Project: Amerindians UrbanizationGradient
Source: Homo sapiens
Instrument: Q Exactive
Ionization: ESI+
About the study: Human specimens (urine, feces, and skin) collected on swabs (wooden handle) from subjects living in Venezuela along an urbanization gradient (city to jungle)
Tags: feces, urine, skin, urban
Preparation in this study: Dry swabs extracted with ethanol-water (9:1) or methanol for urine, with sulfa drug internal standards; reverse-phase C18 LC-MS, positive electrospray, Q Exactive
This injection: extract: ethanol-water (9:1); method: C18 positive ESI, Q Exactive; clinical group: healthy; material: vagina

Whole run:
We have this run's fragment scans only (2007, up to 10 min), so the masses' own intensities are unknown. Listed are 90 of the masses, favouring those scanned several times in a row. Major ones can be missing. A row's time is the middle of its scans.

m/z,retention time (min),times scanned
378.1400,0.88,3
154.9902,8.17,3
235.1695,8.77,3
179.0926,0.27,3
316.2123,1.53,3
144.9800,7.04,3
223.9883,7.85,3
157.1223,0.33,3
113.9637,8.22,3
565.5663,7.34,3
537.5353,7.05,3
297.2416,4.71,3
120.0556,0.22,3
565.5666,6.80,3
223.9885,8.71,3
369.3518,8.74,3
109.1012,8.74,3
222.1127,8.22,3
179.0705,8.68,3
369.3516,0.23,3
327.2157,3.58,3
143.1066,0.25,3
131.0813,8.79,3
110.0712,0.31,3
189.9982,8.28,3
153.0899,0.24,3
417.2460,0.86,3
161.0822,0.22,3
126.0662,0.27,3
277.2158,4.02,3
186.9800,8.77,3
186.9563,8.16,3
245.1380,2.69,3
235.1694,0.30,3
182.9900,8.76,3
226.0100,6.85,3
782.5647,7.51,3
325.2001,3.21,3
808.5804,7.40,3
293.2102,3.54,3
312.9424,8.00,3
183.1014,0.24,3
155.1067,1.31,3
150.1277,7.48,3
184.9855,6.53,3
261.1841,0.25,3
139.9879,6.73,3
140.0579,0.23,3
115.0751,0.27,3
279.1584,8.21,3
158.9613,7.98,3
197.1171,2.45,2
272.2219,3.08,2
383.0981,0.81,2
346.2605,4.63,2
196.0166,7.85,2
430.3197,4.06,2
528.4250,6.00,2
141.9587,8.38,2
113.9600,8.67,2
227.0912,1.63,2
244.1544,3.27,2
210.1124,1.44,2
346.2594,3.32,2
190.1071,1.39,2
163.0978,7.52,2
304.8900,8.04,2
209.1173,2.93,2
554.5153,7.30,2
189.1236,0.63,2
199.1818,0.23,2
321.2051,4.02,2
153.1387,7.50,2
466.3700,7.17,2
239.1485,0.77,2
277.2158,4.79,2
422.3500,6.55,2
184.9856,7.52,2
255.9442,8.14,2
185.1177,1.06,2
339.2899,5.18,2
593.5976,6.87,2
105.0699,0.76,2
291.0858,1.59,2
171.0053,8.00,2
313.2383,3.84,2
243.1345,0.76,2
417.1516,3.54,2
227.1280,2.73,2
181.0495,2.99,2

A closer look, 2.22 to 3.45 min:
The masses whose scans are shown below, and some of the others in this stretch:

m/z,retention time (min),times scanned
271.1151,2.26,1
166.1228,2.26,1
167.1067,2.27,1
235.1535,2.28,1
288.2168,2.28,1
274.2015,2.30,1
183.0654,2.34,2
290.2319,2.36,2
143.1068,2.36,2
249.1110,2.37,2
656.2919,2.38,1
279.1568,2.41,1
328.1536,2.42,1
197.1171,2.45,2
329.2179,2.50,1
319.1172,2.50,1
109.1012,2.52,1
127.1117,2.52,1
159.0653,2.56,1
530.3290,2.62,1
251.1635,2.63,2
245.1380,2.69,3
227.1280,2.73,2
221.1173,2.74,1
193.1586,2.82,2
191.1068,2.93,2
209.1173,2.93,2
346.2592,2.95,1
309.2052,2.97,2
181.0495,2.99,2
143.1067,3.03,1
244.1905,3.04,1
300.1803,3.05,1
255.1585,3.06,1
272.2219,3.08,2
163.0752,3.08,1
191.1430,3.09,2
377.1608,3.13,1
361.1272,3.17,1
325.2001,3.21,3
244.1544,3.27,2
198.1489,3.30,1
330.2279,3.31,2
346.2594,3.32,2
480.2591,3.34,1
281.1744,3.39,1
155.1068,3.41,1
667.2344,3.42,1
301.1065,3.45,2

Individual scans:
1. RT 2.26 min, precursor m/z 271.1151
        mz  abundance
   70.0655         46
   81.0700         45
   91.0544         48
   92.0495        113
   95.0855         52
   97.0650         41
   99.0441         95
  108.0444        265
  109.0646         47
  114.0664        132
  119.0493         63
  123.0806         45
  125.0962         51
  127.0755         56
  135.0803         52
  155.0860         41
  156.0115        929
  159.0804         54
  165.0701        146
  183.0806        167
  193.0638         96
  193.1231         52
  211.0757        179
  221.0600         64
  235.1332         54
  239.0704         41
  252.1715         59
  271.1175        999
Low-mass fragments fit 127.0755 C7H11O2+, 95.0855 C7H11+, 92.0495 C6H6N+, 91.0544 C7H7+.

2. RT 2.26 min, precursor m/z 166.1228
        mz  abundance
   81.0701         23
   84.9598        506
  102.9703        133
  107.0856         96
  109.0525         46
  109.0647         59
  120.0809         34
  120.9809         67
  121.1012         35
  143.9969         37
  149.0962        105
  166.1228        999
Ion formula C10H16NO+; adduct and structure open.

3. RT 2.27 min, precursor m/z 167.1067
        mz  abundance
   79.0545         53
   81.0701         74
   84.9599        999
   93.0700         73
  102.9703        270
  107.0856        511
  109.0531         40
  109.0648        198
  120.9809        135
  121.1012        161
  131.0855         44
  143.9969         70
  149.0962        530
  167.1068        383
Ion formula C10H15O2+; adduct and structure open. Possibly formed in the source.

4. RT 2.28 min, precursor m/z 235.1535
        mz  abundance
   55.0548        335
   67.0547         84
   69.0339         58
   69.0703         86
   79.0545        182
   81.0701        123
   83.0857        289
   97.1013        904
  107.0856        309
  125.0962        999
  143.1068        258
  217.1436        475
A weak lead: MG 8:0;O, C11H22O5, [M+H]+. Confidence 0.77.
Peak assignments: 55.0548 C4H7+; 67.0547 C5H7+; 69.0339 C4H5O+; 69.0703 C5H9+; 79.0545 C6H7+; 81.0701 C6H9+; 83.0857 C6H11+; 97.1013 C7H13+; 107.0856 C8H11+; 125.0962 C8H13O+; 143.1068 C8H15O2+ (C3H8O3 lost); 217.1436 C11H21O4+ (H2O lost)

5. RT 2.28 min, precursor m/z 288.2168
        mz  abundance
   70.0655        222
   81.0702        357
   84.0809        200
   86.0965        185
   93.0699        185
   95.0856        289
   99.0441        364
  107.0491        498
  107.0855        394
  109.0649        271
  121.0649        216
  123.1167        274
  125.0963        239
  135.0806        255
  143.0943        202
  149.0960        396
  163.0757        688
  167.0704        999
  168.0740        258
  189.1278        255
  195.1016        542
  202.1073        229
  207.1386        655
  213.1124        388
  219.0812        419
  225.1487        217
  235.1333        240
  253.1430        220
Ion formula probably C15H30NO4+. A better scan would help confirm this. Confidence 0.79.
Peak assignments: 81.0702 C6H9+; 93.0699 C7H9+; 95.0856 C7H11+; 99.0441 C5H7O2+; 107.0491 C7H7O+; 107.0855 C8H11+; 109.0649 C7H9O+; 121.0649 C8H9O+; 123.1167 C9H15+; 125.0963 C8H13O+; 135.0806 C9H11O+; 149.0960 C10H13O+; 189.1278 C13H17O+; 202.1073 C9H16NO4+ (C6H14 lost); 207.1386 C13H19O2+; 225.1487 C13H21O3+

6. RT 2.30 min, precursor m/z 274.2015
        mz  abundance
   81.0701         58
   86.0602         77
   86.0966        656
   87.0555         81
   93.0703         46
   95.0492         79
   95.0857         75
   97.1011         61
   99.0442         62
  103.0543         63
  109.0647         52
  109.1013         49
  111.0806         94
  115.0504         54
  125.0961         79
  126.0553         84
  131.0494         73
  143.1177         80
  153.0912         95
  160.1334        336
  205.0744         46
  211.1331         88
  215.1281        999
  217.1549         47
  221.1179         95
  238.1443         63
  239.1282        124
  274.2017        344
Likely formula C14H28NO4 ([M]+, ion C14H28NO4+). A better scan would help confirm this. Confidence 0.79.
Peak assignments: 81.0701 C6H9+; 86.0602 C4H8NO+; 86.0966 C5H12N+; 93.0703 C7H9+; 95.0492 C6H7O+; 95.0857 C7H11+; 97.1011 C7H13+; 99.0442 C5H7O2+; 103.0543 C8H7+; 109.0647 C7H9O+; 109.1013 C8H13+; 111.0806 C7H11O+; 125.0961 C8H13O+; 126.0553 C6H8NO2+; 131.0494 C9H7O+; 160.1334 C8H18NO2+; 211.1331 C12H19O3+; 215.1281 C11H19O4+ (C3H9N lost); 274.2017 C14H28NO4+ (precursor)
Candidates for C14H28NO4 [M]+, with the chance of each: 2-(8-carboxyoctanoyloxy)ethyl-trimethylazanium, C[N+](C)(C)CCOC(=O)CCCCCCCC(=O)O (in silico): 10%; not listed: 90%

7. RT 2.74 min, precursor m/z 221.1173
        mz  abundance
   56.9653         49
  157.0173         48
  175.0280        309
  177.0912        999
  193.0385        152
Likely formula C13H16O3 ([M+H]+, ion C13H17O3+). Confidence 0.79.
Peak assignments: 177.0912 C11H13O2+ (C2H4O lost)

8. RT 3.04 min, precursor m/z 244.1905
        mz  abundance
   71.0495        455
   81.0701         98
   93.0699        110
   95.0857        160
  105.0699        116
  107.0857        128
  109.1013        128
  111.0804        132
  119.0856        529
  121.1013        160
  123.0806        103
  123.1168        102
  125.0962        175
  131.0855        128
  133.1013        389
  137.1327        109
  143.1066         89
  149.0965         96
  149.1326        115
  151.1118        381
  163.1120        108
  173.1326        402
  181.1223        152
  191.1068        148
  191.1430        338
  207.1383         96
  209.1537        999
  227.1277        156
Likely formula C13H22O3 ([M+NH4]+, ion C13H26NO3+). Confidence 0.96.
Peak assignments: 71.0495 C4H7O+; 81.0701 C6H9+; 93.0699 C7H9+; 95.0857 C7H11+; 105.0699 C8H9+; 107.0857 C8H11+; 109.1013 C8H13+; 111.0804 C7H11O+; 119.0856 C9H11+; 123.0806 C8H11O+; 123.1168 C9H15+; 125.0962 C8H13O+; 131.0855 C10H11+; 133.1013 C10H13+; 137.1327 C10H17+; 143.1066 C8H15O2+; 149.0965 C10H13O+; 149.1326 C11H17+; 151.1118 C10H15O+; 163.1120 C11H15O+; 173.1326 C13H17+; 181.1223 C11H17O2+; 191.1430 C13H19O+ (2 H2O + NH3 lost); 209.1537 C13H21O2+ (H2O + NH3 lost)

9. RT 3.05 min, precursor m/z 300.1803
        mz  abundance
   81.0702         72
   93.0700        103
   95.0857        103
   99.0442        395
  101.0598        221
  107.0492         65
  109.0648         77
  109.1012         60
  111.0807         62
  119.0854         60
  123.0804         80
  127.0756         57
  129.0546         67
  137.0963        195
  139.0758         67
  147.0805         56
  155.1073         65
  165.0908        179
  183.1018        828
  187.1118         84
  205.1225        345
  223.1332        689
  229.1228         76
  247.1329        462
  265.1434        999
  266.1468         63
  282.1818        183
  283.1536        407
Likely formula C15H22O5 ([M+NH4]+, ion C15H26NO5+). Confidence 0.96.
Peak assignments: 81.0702 C6H9+; 93.0700 C7H9+; 95.0857 C7H11+; 99.0442 C5H7O2+; 101.0598 C5H9O2+; 107.0492 C7H7O+; 109.0648 C7H9O+; 109.1012 C8H13+; 111.0807 C7H11O+; 119.0854 C9H11+; 123.0804 C8H11O+; 127.0756 C7H11O2+; 129.0546 C6H9O3+; 137.0963 C9H13O+; 139.0758 C8H11O2+; 147.0805 C10H11O+; 155.1073 C9H15O2+; 165.0908 C10H13O2+; 183.1018 C10H15O3+; 187.1118 C13H15O+; 205.1225 C13H17O2+; 223.1332 C13H19O3+ (C2H7NO2 lost); 229.1228 C15H17O2+; 247.1329 C15H19O3+ (2 H2O + NH3 lost); 265.1434 C15H21O4+ (H2O + NH3 lost); 283.1536 C15H23O5+ (NH3 lost)

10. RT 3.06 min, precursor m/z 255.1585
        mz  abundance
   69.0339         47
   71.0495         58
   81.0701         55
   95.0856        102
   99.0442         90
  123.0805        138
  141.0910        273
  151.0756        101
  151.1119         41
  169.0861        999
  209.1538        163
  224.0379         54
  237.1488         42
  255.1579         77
Ion formula C14H23O4+; adduct and structure open. Confidence 1.00.
Peak assignments: 69.0339 C4H5O+; 71.0495 C4H7O+; 81.0701 C6H9+; 95.0856 C7H11+; 99.0442 C5H7O2+; 123.0805 C8H11O+; 141.0910 C8H13O2+; 151.0756 C9H11O2+; 151.1119 C10H15O+; 169.0861 C9H13O3+ (C5H10O lost); 209.1538 C13H21O2+ (CH2O2 lost); 237.1488 C14H21O3+ (H2O lost); 255.1579 C14H23O4+ (precursor)

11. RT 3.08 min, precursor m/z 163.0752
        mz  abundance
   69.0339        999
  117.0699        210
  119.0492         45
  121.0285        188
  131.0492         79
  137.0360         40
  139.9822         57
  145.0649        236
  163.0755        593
Ion formula C10H11O2+; adduct and structure open. Confidence 0.99.
Peak assignments: 69.0339 C4H5O+ (C6H6O lost); 117.0699 C9H9+ (CH2O2 lost); 119.0492 C8H7O+ (C2H4O lost); 121.0285 C7H5O2+ (C3H6 lost); 131.0492 C9H7O+ (CH4O lost); 145.0649 C10H9O+ (H2O lost); 163.0755 C10H11O2+ (precursor)

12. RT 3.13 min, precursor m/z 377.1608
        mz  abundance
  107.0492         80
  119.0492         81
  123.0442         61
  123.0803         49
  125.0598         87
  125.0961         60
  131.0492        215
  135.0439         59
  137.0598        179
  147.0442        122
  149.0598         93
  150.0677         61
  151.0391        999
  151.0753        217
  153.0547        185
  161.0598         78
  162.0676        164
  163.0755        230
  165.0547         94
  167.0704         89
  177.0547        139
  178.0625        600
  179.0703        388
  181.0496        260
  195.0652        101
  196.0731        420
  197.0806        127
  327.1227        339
Likely formula C20H24O7 ([M+H]+, ion C20H25O7+). Confidence 0.85.
Peak assignments: 107.0492 C7H7O+; 119.0492 C8H7O+; 123.0442 C7H7O2+; 123.0803 C8H11O+; 125.0598 C7H9O2+; 125.0961 C8H13O+; 131.0492 C9H7O+; 135.0439 C8H7O2+; 137.0598 C8H9O2+; 147.0442 C9H7O2+; 149.0598 C9H9O2+; 151.0391 C8H7O3+; 151.0753 C9H11O2+; 153.0547 C8H9O3+; 161.0598 C10H9O2+; 162.0676 C10H10O2+•; 163.0755 C10H11O2+; 165.0547 C9H9O3+; 167.0704 C9H11O3+; 177.0547 C10H9O3+; 178.0625 C10H10O3+•; 179.0703 C10H11O3+; 181.0496 C9H9O4+; 195.0652 C10H11O4+; 196.0731 C10H12O4+•; 197.0806 C10H13O4+; 327.1227 C19H19O5+
Candidates for C20H24O7 [M+H]+, with the chance of each: COc1cc(C(=O)C(CO)Oc2ccc(CCCO)cc2OC)ccc1O (in silico): 14%; not listed: 86%

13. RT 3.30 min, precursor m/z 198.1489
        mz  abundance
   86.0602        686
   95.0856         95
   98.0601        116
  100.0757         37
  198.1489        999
Ion formula C11H20NO2+; adduct and structure open. Confidence 1.00. Likely class: Pyrrolidines.
Peak assignments: 86.0602 C4H8NO+; 95.0856 C7H11+; 98.0601 C5H8NO+; 100.0757 C5H10NO+ (C6H10O lost); 198.1489 C11H20NO2+ (precursor)

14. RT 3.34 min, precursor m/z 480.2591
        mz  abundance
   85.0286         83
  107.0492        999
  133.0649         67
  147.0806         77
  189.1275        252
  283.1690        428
2-[1,7-bis(4-hydroxyphenyl)heptan-3-yloxy]-6-(hydroxymethyl)oxane-3,4,5-triol, C25H34O8, [M+NH4]+, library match (level 2). SMILES OC1C(O)C(CO)OC(OC(CCCCc2ccc(O)cc2)CCc2ccc(O)cc2)C1O A positional isomer or stereoisomer could give the same spectrum. Belongs to Phenylpropanoids and polyketides > Diarylheptanoids.
Peak assignments: 85.0286 C4H5O2+; 107.0492 C7H7O+; 133.0649 C9H9O+; 147.0806 C10H11O+; 189.1275 C13H17O+; 283.1690 C19H23O2+

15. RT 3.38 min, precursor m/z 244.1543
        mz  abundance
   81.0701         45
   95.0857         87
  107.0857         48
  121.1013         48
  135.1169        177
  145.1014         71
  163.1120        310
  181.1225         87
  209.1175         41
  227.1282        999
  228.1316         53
Ion formula C12H22NO4+; adduct and structure open. Confidence 1.00.
Peak assignments: 81.0701 C6H9+; 95.0857 C7H11+; 107.0857 C8H11+; 135.1169 C10H15+; 145.1014 C11H13+; 163.1120 C11H15O+; 181.1225 C11H17O2+ (CH5NO2 lost); 209.1175 C12H17O3+ (H2O + NH3 lost); 227.1282 C12H19O4+ (NH3 lost)

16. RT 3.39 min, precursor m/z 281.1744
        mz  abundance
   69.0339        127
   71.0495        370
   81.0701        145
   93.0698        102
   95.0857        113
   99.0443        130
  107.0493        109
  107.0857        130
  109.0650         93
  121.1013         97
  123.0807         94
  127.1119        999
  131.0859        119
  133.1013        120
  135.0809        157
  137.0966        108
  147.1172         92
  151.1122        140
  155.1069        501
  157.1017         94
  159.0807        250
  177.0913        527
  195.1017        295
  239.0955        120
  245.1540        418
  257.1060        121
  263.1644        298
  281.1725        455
Ion formula C16H25O4+; adduct and structure open. Confidence 0.99.
Peak assignments: 69.0339 C4H5O+; 71.0495 C4H7O+; 81.0701 C6H9+; 93.0698 C7H9+; 95.0857 C7H11+; 99.0443 C5H7O2+; 107.0493 C7H7O+; 107.0857 C8H11+; 109.0650 C7H9O+; 123.0807 C8H11O+; 127.1119 C8H15O+; 131.0859 C10H11+; 133.1013 C10H13+; 135.0809 C9H11O+; 137.0966 C9H13O+; 147.1172 C11H15+; 151.1122 C10H15O+; 155.1069 C9H15O2+; 177.0913 C11H13O2+; 195.1017 C11H15O3+ (C5H10O lost); 245.1540 C16H21O2+ (2 H2O lost); 263.1644 C16H23O3+ (H2O lost); 281.1725 C16H25O4+ (precursor)

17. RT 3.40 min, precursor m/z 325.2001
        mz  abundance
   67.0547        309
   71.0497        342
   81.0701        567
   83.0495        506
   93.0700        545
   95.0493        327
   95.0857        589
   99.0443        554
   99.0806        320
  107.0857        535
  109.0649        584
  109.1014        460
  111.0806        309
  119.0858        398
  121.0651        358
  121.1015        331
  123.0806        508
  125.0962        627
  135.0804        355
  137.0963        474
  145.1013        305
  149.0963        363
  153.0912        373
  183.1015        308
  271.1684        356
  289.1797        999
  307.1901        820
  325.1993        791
Ion formula probably C18H29O5+. Confidence 0.70.
Peak assignments: 67.0547 C5H7+; 71.0497 C4H7O+; 81.0701 C6H9+; 83.0495 C5H7O+; 93.0700 C7H9+; 95.0493 C6H7O+; 95.0857 C7H11+; 99.0443 C5H7O2+; 99.0806 C6H11O+; 107.0857 C8H11+; 109.0649 C7H9O+; 109.1014 C8H13+; 111.0806 C7H11O+; 119.0858 C9H11+; 121.0651 C8H9O+; 123.0806 C8H11O+; 125.0962 C8H13O+; 135.0804 C9H11O+; 137.0963 C9H13O+; 145.1013 C11H13+; 149.0963 C10H13O+; 153.0912 C9H13O2+; 183.1015 C10H15O3+; 271.1684 C18H23O2+ (3 H2O lost); 289.1797 C18H25O3+ (2 H2O lost); 307.1901 C18H27O4+ (H2O lost); 325.1993 C18H29O5+ (precursor)

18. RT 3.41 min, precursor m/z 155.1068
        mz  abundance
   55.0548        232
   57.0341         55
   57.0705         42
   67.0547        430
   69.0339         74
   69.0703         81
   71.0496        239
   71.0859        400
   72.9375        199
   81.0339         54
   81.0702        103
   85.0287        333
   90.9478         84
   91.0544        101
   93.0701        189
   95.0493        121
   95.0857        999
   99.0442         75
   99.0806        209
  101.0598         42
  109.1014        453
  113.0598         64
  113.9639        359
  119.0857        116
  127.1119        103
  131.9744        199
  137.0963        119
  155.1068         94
Ion formula C9H15O2+; adduct and structure open. Confidence 1.00.
Peak assignments: 55.0548 C4H7+; 57.0341 C3H5O+ (C6H10O lost); 57.0705 C4H9+ (C5H6O2 lost); 67.0547 C5H7+ (C4H8O2 lost); 69.0339 C4H5O+ (C5H10O lost); 69.0703 C5H9+ (C4H6O2 lost); 71.0496 C4H7O+ (C5H8O lost); 71.0859 C5H11+ (C4H4O2 lost); 81.0339 C5H5O+ (C4H10O lost); 81.0702 C6H9+ (C3H6O2 lost); 85.0287 C4H5O2+ (C5H10 lost); 91.0544 C7H7+; 93.0701 C7H9+ (C2H6O2 lost); 95.0493 C6H7O+ (C3H8O lost); 95.0857 C7H11+ (C2H4O2 lost); 99.0442 C5H7O2+ (C4H8 lost); 99.0806 C6H11O+ (C3H4O lost); 101.0598 C5H9O2+ (C4H6 lost); 109.1014 C8H13+ (CH2O2 lost); 113.0598 C6H9O2+ (C3H6 lost); 119.0857 C9H11+ (2 H2O lost); 127.1119 C8H15O+ (CO lost); 137.0963 C9H13O+ (H2O lost); 155.1068 C9H15O2+ (precursor)

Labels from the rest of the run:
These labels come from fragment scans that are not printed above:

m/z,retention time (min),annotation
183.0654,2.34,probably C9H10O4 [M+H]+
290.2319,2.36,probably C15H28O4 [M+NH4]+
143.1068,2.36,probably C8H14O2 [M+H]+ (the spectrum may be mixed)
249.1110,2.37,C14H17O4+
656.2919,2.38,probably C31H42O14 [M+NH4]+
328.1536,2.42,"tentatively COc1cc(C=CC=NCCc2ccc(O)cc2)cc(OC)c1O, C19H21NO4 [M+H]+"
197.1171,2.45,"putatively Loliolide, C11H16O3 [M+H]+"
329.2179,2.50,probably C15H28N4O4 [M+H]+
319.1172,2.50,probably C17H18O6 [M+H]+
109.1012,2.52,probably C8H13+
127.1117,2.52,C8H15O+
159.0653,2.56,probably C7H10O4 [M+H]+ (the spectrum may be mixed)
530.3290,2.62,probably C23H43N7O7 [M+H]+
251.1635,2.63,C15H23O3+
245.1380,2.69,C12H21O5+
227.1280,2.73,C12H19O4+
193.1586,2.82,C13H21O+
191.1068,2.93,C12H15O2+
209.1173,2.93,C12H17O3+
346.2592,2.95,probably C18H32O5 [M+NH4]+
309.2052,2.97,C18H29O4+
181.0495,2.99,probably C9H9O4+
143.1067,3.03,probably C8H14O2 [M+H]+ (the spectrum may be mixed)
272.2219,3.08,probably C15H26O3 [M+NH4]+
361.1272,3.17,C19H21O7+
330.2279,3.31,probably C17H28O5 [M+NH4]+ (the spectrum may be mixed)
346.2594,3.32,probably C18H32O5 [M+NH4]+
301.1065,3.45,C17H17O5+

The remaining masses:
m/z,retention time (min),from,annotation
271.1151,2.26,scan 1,unknown
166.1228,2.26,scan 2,probably C10H16NO+
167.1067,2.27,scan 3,probably C10H15O2+
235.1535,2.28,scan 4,"tentatively MG 8:0;O, C11H22O5 [M+H]+"
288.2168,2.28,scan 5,tentatively C15H30NO4+
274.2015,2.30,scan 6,probably C14H28NO4 [M]+
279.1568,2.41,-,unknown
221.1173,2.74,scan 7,probably C13H16O3 [M+H]+
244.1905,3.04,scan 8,probably C13H22O3 [M+NH4]+
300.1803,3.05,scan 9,probably C15H22O5 [M+NH4]+
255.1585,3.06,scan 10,C14H23O4+
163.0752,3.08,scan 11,C10H11O2+
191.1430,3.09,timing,probably [M+H-2H2O]+ of the molecule that gives 244.1905 (C13H22O3)
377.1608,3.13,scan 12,probably C20H24O7 [M+H]+
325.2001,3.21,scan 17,tentatively C18H29O5+
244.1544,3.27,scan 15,C12H22NO4+
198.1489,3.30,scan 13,C11H20NO2+
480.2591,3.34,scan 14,"putatively 2-[1,7-bis(4-hydroxyphenyl)heptan-3-yloxy]-6-(hydroxymethyl)oxane-3,4,5-triol or an isomer, C25H34O8 [M+NH4]+"
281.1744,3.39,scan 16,C16H25O4+
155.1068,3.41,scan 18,C9H15O2+
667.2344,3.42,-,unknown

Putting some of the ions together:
- At 3.04 min, 2 masses probably come from one molecule, C13H22O3: 244.1905 [M+NH4]+ and 191.1430 [M+H-2H2O]+.